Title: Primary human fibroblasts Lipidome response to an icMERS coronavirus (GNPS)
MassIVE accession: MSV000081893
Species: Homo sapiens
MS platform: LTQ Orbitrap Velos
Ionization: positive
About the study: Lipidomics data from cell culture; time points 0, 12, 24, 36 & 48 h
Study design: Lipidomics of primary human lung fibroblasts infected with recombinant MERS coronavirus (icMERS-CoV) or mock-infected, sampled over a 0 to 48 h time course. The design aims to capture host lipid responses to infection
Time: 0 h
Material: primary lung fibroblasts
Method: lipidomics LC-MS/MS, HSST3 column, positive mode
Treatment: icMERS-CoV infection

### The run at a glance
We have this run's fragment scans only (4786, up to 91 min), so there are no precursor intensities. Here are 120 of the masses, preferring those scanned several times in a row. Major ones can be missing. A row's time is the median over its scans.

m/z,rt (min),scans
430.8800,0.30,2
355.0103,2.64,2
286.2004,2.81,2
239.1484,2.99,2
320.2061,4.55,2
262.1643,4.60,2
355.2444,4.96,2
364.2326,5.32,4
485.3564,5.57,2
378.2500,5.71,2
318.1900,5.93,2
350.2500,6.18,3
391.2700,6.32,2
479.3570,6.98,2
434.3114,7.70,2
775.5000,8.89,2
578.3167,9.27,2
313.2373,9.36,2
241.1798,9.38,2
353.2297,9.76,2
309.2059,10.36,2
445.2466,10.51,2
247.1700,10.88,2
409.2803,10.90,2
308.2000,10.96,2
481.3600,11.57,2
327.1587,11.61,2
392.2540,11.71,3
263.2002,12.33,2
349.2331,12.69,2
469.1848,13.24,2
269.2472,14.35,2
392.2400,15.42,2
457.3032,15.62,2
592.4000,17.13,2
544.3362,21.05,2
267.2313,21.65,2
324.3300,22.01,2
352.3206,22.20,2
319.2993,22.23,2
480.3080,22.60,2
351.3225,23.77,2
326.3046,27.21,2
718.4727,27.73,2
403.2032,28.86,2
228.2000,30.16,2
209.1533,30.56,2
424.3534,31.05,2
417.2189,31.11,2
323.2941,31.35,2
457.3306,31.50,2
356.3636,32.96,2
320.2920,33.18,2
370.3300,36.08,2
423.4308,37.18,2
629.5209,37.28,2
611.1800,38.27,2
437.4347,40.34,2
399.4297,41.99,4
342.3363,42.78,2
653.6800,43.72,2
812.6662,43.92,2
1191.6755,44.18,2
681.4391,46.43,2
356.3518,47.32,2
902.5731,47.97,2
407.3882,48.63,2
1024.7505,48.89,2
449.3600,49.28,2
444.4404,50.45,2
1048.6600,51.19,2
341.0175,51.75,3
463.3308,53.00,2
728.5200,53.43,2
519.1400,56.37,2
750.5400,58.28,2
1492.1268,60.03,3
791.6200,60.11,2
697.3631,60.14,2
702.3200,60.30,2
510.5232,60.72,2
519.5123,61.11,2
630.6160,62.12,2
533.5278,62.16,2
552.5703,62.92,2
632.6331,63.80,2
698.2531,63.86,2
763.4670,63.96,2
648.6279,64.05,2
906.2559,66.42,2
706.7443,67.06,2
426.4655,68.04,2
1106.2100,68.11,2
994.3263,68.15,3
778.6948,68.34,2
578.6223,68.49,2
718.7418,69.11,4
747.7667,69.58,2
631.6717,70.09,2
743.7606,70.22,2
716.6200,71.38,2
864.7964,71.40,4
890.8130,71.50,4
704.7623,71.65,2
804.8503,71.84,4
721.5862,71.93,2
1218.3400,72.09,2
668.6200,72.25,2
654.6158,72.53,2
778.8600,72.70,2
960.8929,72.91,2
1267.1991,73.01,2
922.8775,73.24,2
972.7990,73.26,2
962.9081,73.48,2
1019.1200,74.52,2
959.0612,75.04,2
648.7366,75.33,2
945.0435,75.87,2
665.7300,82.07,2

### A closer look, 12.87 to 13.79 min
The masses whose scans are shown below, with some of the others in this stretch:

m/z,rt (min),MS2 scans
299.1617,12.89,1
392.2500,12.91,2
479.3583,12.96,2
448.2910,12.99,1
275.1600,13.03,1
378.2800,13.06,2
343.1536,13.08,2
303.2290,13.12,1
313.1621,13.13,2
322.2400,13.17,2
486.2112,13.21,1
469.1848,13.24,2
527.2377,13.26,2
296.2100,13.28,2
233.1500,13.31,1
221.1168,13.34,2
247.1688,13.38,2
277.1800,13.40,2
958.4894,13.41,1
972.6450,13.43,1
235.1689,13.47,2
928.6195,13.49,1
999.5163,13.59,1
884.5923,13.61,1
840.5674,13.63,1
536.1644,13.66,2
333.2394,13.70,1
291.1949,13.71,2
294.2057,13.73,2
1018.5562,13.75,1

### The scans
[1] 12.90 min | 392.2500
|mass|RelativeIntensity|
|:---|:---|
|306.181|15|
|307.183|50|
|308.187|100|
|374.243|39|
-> Ranked ion formulas (unconfirmed): C19H35N3NaO4+ 0.22. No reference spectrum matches.

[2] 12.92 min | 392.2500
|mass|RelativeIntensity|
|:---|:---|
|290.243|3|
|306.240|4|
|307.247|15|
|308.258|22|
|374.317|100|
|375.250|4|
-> Best ion formula, uncertain: C21H34N3O4+. A better scan would help confirm this. Some main peaks are unassigned, so the spectrum may be mixed.

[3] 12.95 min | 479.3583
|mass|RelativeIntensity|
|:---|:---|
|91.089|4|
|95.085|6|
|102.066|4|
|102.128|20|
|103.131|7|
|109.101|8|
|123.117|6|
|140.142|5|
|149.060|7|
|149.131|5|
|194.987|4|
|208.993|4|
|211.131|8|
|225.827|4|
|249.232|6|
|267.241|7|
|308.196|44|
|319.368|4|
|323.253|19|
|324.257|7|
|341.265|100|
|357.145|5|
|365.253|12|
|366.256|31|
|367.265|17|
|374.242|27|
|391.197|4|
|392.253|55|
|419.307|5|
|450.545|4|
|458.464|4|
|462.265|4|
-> Fragments with one fitting formula: 140.142 C9H18N+, 123.117 C9H15+, 109.101 C8H13+, 102.128 C6H16N+, 95.085 C7H11+. No confident formula. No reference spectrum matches.

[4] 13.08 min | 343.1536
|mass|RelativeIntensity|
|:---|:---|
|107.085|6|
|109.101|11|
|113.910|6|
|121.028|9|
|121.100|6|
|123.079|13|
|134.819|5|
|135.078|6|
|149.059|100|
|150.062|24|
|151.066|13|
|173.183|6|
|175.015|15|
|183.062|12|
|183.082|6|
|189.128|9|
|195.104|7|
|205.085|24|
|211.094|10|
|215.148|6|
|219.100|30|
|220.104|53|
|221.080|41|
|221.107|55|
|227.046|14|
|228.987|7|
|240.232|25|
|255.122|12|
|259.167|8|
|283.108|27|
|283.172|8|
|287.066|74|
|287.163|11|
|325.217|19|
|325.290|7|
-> Likely calcium adduct ion: CaC14H27N2O5+. Estimated probability 0.51.

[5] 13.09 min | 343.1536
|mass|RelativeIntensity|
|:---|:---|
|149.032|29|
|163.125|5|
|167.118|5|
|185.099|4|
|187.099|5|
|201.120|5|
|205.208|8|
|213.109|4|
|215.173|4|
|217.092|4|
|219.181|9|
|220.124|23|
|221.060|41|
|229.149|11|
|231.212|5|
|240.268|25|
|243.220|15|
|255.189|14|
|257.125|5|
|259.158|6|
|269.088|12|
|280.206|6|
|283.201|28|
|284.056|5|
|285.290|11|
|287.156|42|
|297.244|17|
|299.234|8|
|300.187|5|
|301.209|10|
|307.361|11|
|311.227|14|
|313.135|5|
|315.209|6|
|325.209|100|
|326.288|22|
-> Best ion formula, uncertain: C20H23O5+. A better scan would help confirm this. Some main peaks are unassigned, so the spectrum may be mixed.

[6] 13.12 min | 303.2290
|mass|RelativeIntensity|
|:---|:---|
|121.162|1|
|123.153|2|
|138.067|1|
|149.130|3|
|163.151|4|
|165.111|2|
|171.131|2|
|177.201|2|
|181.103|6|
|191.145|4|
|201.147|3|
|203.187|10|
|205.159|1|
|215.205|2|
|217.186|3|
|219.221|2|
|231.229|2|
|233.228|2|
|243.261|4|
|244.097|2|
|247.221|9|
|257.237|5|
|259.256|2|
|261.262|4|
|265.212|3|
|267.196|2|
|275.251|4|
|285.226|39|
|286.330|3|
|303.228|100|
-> Best ion formula, uncertain: C18H32NaO2+. Another ion of the same compound would help confirm this.

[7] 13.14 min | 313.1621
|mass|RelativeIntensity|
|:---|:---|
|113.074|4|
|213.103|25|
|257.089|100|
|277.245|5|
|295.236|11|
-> Best ion formula, uncertain: C14H26NaO6+. A better scan would help confirm this. Some main peaks are unassigned, so the spectrum may be mixed.

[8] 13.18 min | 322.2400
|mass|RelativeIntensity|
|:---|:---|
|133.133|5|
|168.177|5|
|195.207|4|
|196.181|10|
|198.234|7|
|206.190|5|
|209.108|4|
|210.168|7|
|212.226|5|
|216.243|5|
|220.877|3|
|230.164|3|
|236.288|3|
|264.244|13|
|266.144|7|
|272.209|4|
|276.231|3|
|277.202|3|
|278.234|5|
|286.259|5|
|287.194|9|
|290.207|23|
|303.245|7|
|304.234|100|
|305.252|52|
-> Best ion formula, uncertain: C19H32NO3+. A better scan would help confirm this.

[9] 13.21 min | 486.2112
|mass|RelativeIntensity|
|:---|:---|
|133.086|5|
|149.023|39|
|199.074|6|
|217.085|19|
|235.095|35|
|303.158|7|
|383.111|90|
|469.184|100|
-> Ion C26H32NO8+, likely [M+NH4]+ of C26H28O8; structure open. Estimated probability 0.79.
Possible structures for C26H28O8 [M+NH4]+ (probability):
  CC1(C)COC(=O)c2ccc(cc2)C(=O)OCC(C)(C)COC(=O)c2ccc(cc2)C(=O)OC1, p=0.12
  CC1(C)COC(=O)c2cccc(c2)C(=O)OCC(C)(C)COC(=O)c2cccc(c2)C(=O)OC1, p=0.12
  CC1(C)COC(=O)c2ccccc2C(=O)OCC(C)(C)COC(=O)c2ccccc2C(=O)OC1, p=0.12
  O=C1OCCCCCOC(=O)c2ccc(cc2)C(=O)OCCCCCOC(=O)c2ccc1cc2, p=0.04
  none of these, p=0.60
Peak formulas, by exact mass:
  469.184 C26H29O8+ (loss of NH3)
  383.111 C21H19O7+ (loss of C5H13NO)
  303.158 C18H23O4+ (loss of C8H9NO4)
  235.095 C13H15O4+
  217.085 C13H13O3+
  199.074 C13H11O2+
  149.023 C8H5O3+
  133.086 C6H13O3+

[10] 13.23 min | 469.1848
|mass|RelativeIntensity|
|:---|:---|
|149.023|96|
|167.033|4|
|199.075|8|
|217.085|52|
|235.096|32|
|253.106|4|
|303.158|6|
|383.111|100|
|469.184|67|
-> Appears at about the same time as scan 9, and the two masses fit one molecule, C26H28O8, as [M+NH4]+ there and [M+H]+ here. So this ion is probably C26H29O8+.
Peak formulas, by exact mass:
  469.184 C26H29O8+ (precursor)
  383.111 C21H19O7+ (loss of C5H10O)
  303.158 C18H23O4+ (loss of C8H6O4)
  253.106 C13H17O5+
  235.096 C13H15O4+
  217.085 C13H13O3+
  199.075 C13H11O2+
  149.023 C8H5O3+

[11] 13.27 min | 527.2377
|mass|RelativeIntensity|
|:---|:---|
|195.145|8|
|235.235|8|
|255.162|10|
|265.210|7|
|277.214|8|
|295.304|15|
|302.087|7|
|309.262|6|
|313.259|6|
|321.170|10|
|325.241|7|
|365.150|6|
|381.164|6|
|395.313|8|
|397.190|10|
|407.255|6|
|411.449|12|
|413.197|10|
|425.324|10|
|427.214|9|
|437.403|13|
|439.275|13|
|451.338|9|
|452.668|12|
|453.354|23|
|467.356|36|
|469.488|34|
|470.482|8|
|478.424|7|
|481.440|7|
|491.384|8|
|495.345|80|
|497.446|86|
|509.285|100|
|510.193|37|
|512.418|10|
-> Best ion formula, uncertain: C28H35N2O8+. Another ion of the same compound would help confirm this. Some main peaks are unassigned, so the spectrum may be mixed.

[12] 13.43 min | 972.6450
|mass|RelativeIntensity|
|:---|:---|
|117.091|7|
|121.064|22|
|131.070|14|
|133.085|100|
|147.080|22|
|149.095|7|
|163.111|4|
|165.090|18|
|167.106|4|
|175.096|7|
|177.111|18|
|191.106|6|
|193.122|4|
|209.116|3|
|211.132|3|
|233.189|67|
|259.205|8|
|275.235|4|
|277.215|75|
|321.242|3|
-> Ion C48H94NO18+, likely [M+NH4]+ of C48H90O18; structure open. Estimated probability 0.71.
Possible structures for C48H90O18 [M+NH4]+ (probability):
  CC(C)(C)CC(C)(C)c1ccc(OCCOCCOCCOCCOCCOCCOCCOCCOCCOCCOCCOCCOCCOCCOCCOCCOCCO)cc1, p=0.20
  CCCCCCCCc1ccc(OCCOCCOCCOCCOCCOCCOCCOCCOCCOCCOCCOCCOCCOCCOCCOCCOCCO)cc1, p=0.18
  none of these, p=0.62
Peak formulas, by exact mass:
  277.215 C18H29O2+
  259.205 C18H27O+
  233.189 C16H25O+
  193.122 C12H17O2+
  191.106 C12H15O2+
  177.111 C8H17O4+
  175.096 C8H15O4+
  165.090 C10H13O2+
  149.095 C10H13O+
  147.080 C10H11O+
  133.085 C6H13O3+
  131.070 C6H11O3+
  121.064 C8H9O+
  117.091 C6H13O2+

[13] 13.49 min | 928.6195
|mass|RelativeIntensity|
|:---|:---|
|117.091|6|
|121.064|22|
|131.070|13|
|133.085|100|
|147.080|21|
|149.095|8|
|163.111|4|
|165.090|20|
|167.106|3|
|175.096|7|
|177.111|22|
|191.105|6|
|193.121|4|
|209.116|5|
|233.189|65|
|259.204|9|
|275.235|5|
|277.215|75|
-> Ion C46H90NO17+, likely [M+NH4]+ of C46H86O17; structure open. Estimated probability 0.76.
Possible structures for C46H86O17 [M+NH4]+ (probability):
  CC(C)(C)CC(C)(C)c1ccc(OCCOCCOCCOCCOCCOCCOCCOCCOCCOCCOCCOCCOCCOCCOCCOCCO)cc1, p=0.27
  CCCCCCCCc1ccc(OCCOCCOCCOCCOCCOCCOCCOCCOCCOCCOCCOCCOCCOCCOCCOCCO)cc1, p=0.13
  none of these, p=0.60
Peak formulas, by exact mass:
  277.215 C18H29O2+
  275.235 C19H31O+
  259.204 C18H27O+
  233.189 C16H25O+
  209.116 C12H17O3+
  191.105 C12H15O2+
  177.111 C8H17O4+
  175.096 C8H15O4+
  165.090 C10H13O2+
  163.111 C11H15O+
  149.095 C10H13O+
  147.080 C10H11O+
  133.085 C6H13O3+
  131.070 C6H11O3+
  121.064 C8H9O+
  117.091 C6H13O2+

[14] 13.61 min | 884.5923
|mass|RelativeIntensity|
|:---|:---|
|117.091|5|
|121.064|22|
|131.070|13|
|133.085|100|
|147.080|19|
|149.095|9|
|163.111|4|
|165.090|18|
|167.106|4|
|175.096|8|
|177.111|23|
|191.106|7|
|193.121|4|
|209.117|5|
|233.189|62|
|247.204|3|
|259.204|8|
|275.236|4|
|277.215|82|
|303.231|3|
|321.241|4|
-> Ion C44H86NO16+, likely [M+NH4]+ of C44H82O16; structure open. Estimated probability 0.72.
Possible structures for C44H82O16 [M+NH4]+ (probability):
  CC(C)(C)CC(C)(C)c1ccc(OCCOCCOCCOCCOCCOCCOCCOCCOCCOCCOCCOCCOCCOCCOCCO)cc1, p=0.24
  CCCCCCCCc1ccc(OCCOCCOCCOCCOCCOCCOCCOCCOCCOCCOCCOCCOCCOCCOCCO)cc1, p=0.12
  none of these, p=0.64
Peak formulas, by exact mass:
  321.241 C20H33O3+
  277.215 C18H29O2+
  259.204 C18H27O+
  233.189 C16H25O+
  209.117 C12H17O3+
  191.106 C12H15O2+
  177.111 C8H17O4+
  175.096 C8H15O4+
  165.090 C10H13O2+
  149.095 C10H13O+
  147.080 C10H11O+
  133.085 C6H13O3+
  131.070 C6H11O3+
  121.064 C8H9O+
  117.091 C6H13O2+

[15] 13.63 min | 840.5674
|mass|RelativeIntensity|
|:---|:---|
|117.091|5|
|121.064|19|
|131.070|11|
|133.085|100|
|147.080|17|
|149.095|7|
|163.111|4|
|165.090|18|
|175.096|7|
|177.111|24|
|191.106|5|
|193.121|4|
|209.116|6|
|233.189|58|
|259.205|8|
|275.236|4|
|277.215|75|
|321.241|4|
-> Tentatively Triton X-100.14, CC(C)(C)CC(C)(C)c1ccc(OCCOCCOCCOCCOCCOCCOCCOCCOCCOCCOCCOCCOCCOCCO)cc1 or a related isomer (C42H78O15, [M+NH4]+). Estimated probability 0.51.
Possible structures for C42H78O15 [M+NH4]+ (probability):
  Triton X-100.14, CC(C)(C)CC(C)(C)c1ccc(OCCOCCOCCOCCOCCOCCOCCOCCOCCOCCOCCOCCOCCOCCO)cc1, p=0.27
  CCCCCCCCc1ccc(OCCOCCOCCOCCOCCOCCOCCOCCOCCOCCOCCOCCOCCOCCO)cc1, p=0.15
  none of these, p=0.58
Peak formulas, by exact mass:
  321.241 C20H33O3+
  277.215 C18H29O2+
  259.205 C18H27O+
  233.189 C16H25O+
  209.116 C12H17O3+
  191.106 C12H15O2+
  177.111 C8H17O4+
  175.096 C8H15O4+
  165.090 C10H13O2+
  149.095 C10H13O+
  147.080 C10H11O+
  133.085 C6H13O3+
  131.070 C6H11O3+
  121.064 C8H9O+
  117.091 C6H13O2+

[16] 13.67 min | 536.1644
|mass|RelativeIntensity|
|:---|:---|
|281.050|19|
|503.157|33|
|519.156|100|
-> Reads as siloxane background ion. A better scan would help confirm this. Estimated probability 0.93.

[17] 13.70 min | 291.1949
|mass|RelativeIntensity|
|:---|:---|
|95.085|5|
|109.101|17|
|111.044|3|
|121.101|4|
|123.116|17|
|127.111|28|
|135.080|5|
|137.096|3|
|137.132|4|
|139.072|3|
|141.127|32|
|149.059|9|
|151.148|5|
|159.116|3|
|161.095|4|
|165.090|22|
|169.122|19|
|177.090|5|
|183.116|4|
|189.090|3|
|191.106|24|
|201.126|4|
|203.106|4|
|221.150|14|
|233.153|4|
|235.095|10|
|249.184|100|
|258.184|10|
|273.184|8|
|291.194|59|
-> Ion C18H27O3+, likely [M+H]+ of C18H26O3; structure open. Estimated probability 0.85.
Peak formulas, by exact mass:
  291.194 C18H27O3+ (precursor)
  273.184 C18H25O2+ (loss of H2O)
  249.184 C16H25O2+ (loss of C2H2O)
  191.106 C12H15O2+ (loss of C6H12O)
  177.090 C11H13O2+ (loss of C7H14O)
  169.122 C10H17O2+ (loss of C8H10O)
  165.090 C10H13O2+ (loss of C8H14O)
  161.095 C11H13O+ (loss of C7H14O2)
  151.148 C11H19+ (loss of C7H8O3)
  149.059 C9H9O2+ (loss of C9H18O)
  141.127 C9H17O+ (loss of C9H10O2)
  135.080 C9H11O+ (loss of C9H16O2)
  127.111 C8H15O+ (loss of C10H12O2)
  123.116 C9H15+ (loss of C9H12O3)
  121.101 C9H13+ (loss of C9H14O3)
  109.101 C8H13+ (loss of C10H14O3)
  95.085 C7H11+ (loss of C11H16O3)

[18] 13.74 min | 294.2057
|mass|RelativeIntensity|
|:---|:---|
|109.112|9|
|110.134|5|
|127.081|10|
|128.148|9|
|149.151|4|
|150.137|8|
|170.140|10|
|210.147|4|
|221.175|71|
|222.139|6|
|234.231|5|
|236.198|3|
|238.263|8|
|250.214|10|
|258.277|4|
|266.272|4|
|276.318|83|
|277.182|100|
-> Best ion formula, uncertain: C17H28NO3+.

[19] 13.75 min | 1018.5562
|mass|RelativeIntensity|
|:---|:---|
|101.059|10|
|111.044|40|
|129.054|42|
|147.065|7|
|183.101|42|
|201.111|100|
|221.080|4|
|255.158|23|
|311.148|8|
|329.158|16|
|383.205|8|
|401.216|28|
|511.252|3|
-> Ion C50H84NO20+, likely [M+NH4]+ of C50H80O20; structure open. Estimated probability 0.86.
Possible structures for C50H80O20 [M+NH4]+ (probability):
  O=C1CCCCC(=O)OCCCCOC(=O)CCCCC(=O)OCCCCOC(=O)CCCCC(=O)OCCCCOC(=O)CCCCC(=O)OCCCCOC(=O)CCCCC(=O)OCCCCO1, p=0.13
  none of these, p=0.87
Peak formulas, by exact mass:
  401.216 C20H33O8+
  383.205 C20H31O7+
  329.158 C16H25O7+
  311.148 C16H23O6+
  255.158 C14H23O4+
  201.111 C10H17O4+
  183.101 C10H15O3+
  147.065 C6H11O4+
  129.054 C6H9O3+
  111.044 C6H7O2+
  101.059 C5H9O2+

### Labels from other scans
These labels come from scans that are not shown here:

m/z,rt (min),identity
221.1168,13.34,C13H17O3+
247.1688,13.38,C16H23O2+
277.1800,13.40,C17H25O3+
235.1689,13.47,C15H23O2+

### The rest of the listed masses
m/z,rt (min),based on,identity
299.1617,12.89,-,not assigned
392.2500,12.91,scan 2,tentatively C21H34N3O4+ (the spectrum may be mixed)
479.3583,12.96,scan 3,not assigned
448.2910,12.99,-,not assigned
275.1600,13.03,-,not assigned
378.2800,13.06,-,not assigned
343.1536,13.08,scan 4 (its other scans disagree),probably a calcium adduct ion
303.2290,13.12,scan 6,tentatively C18H32NaO2+
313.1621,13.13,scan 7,tentatively C14H26NaO6+ (the spectrum may be mixed)
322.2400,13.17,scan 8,tentatively C19H32NO3+
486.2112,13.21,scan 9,probably C26H28O8 [M+NH4]+
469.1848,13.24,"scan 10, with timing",probably [M+H]+ of the molecule that gives 486.2112 (C26H28O8)
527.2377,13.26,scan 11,tentatively C28H35N2O8+ (the spectrum may be mixed)
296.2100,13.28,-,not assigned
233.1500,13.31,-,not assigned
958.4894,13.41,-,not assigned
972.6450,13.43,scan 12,probably C48H90O18 [M+NH4]+
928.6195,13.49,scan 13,probably C46H86O17 [M+NH4]+
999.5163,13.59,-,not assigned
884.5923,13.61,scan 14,probably C44H82O16 [M+NH4]+
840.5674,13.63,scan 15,"tentatively Triton X-100.14 or an isomer, C42H78O15 [M+NH4]+, usually a lab contaminant"
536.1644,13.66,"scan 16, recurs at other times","probably a siloxane background ion (perhaps background, or a peak's tail)"
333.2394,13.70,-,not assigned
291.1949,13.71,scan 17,probably C18H26O3 [M+H]+
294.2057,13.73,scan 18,tentatively C17H28NO3+
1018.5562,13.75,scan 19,probably C50H80O20 [M+NH4]+

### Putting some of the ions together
- At 13.21 min, 2 masses probably come from one molecule, C26H28O8: 486.2112 [M+NH4]+ and 469.1848 [M+H]+.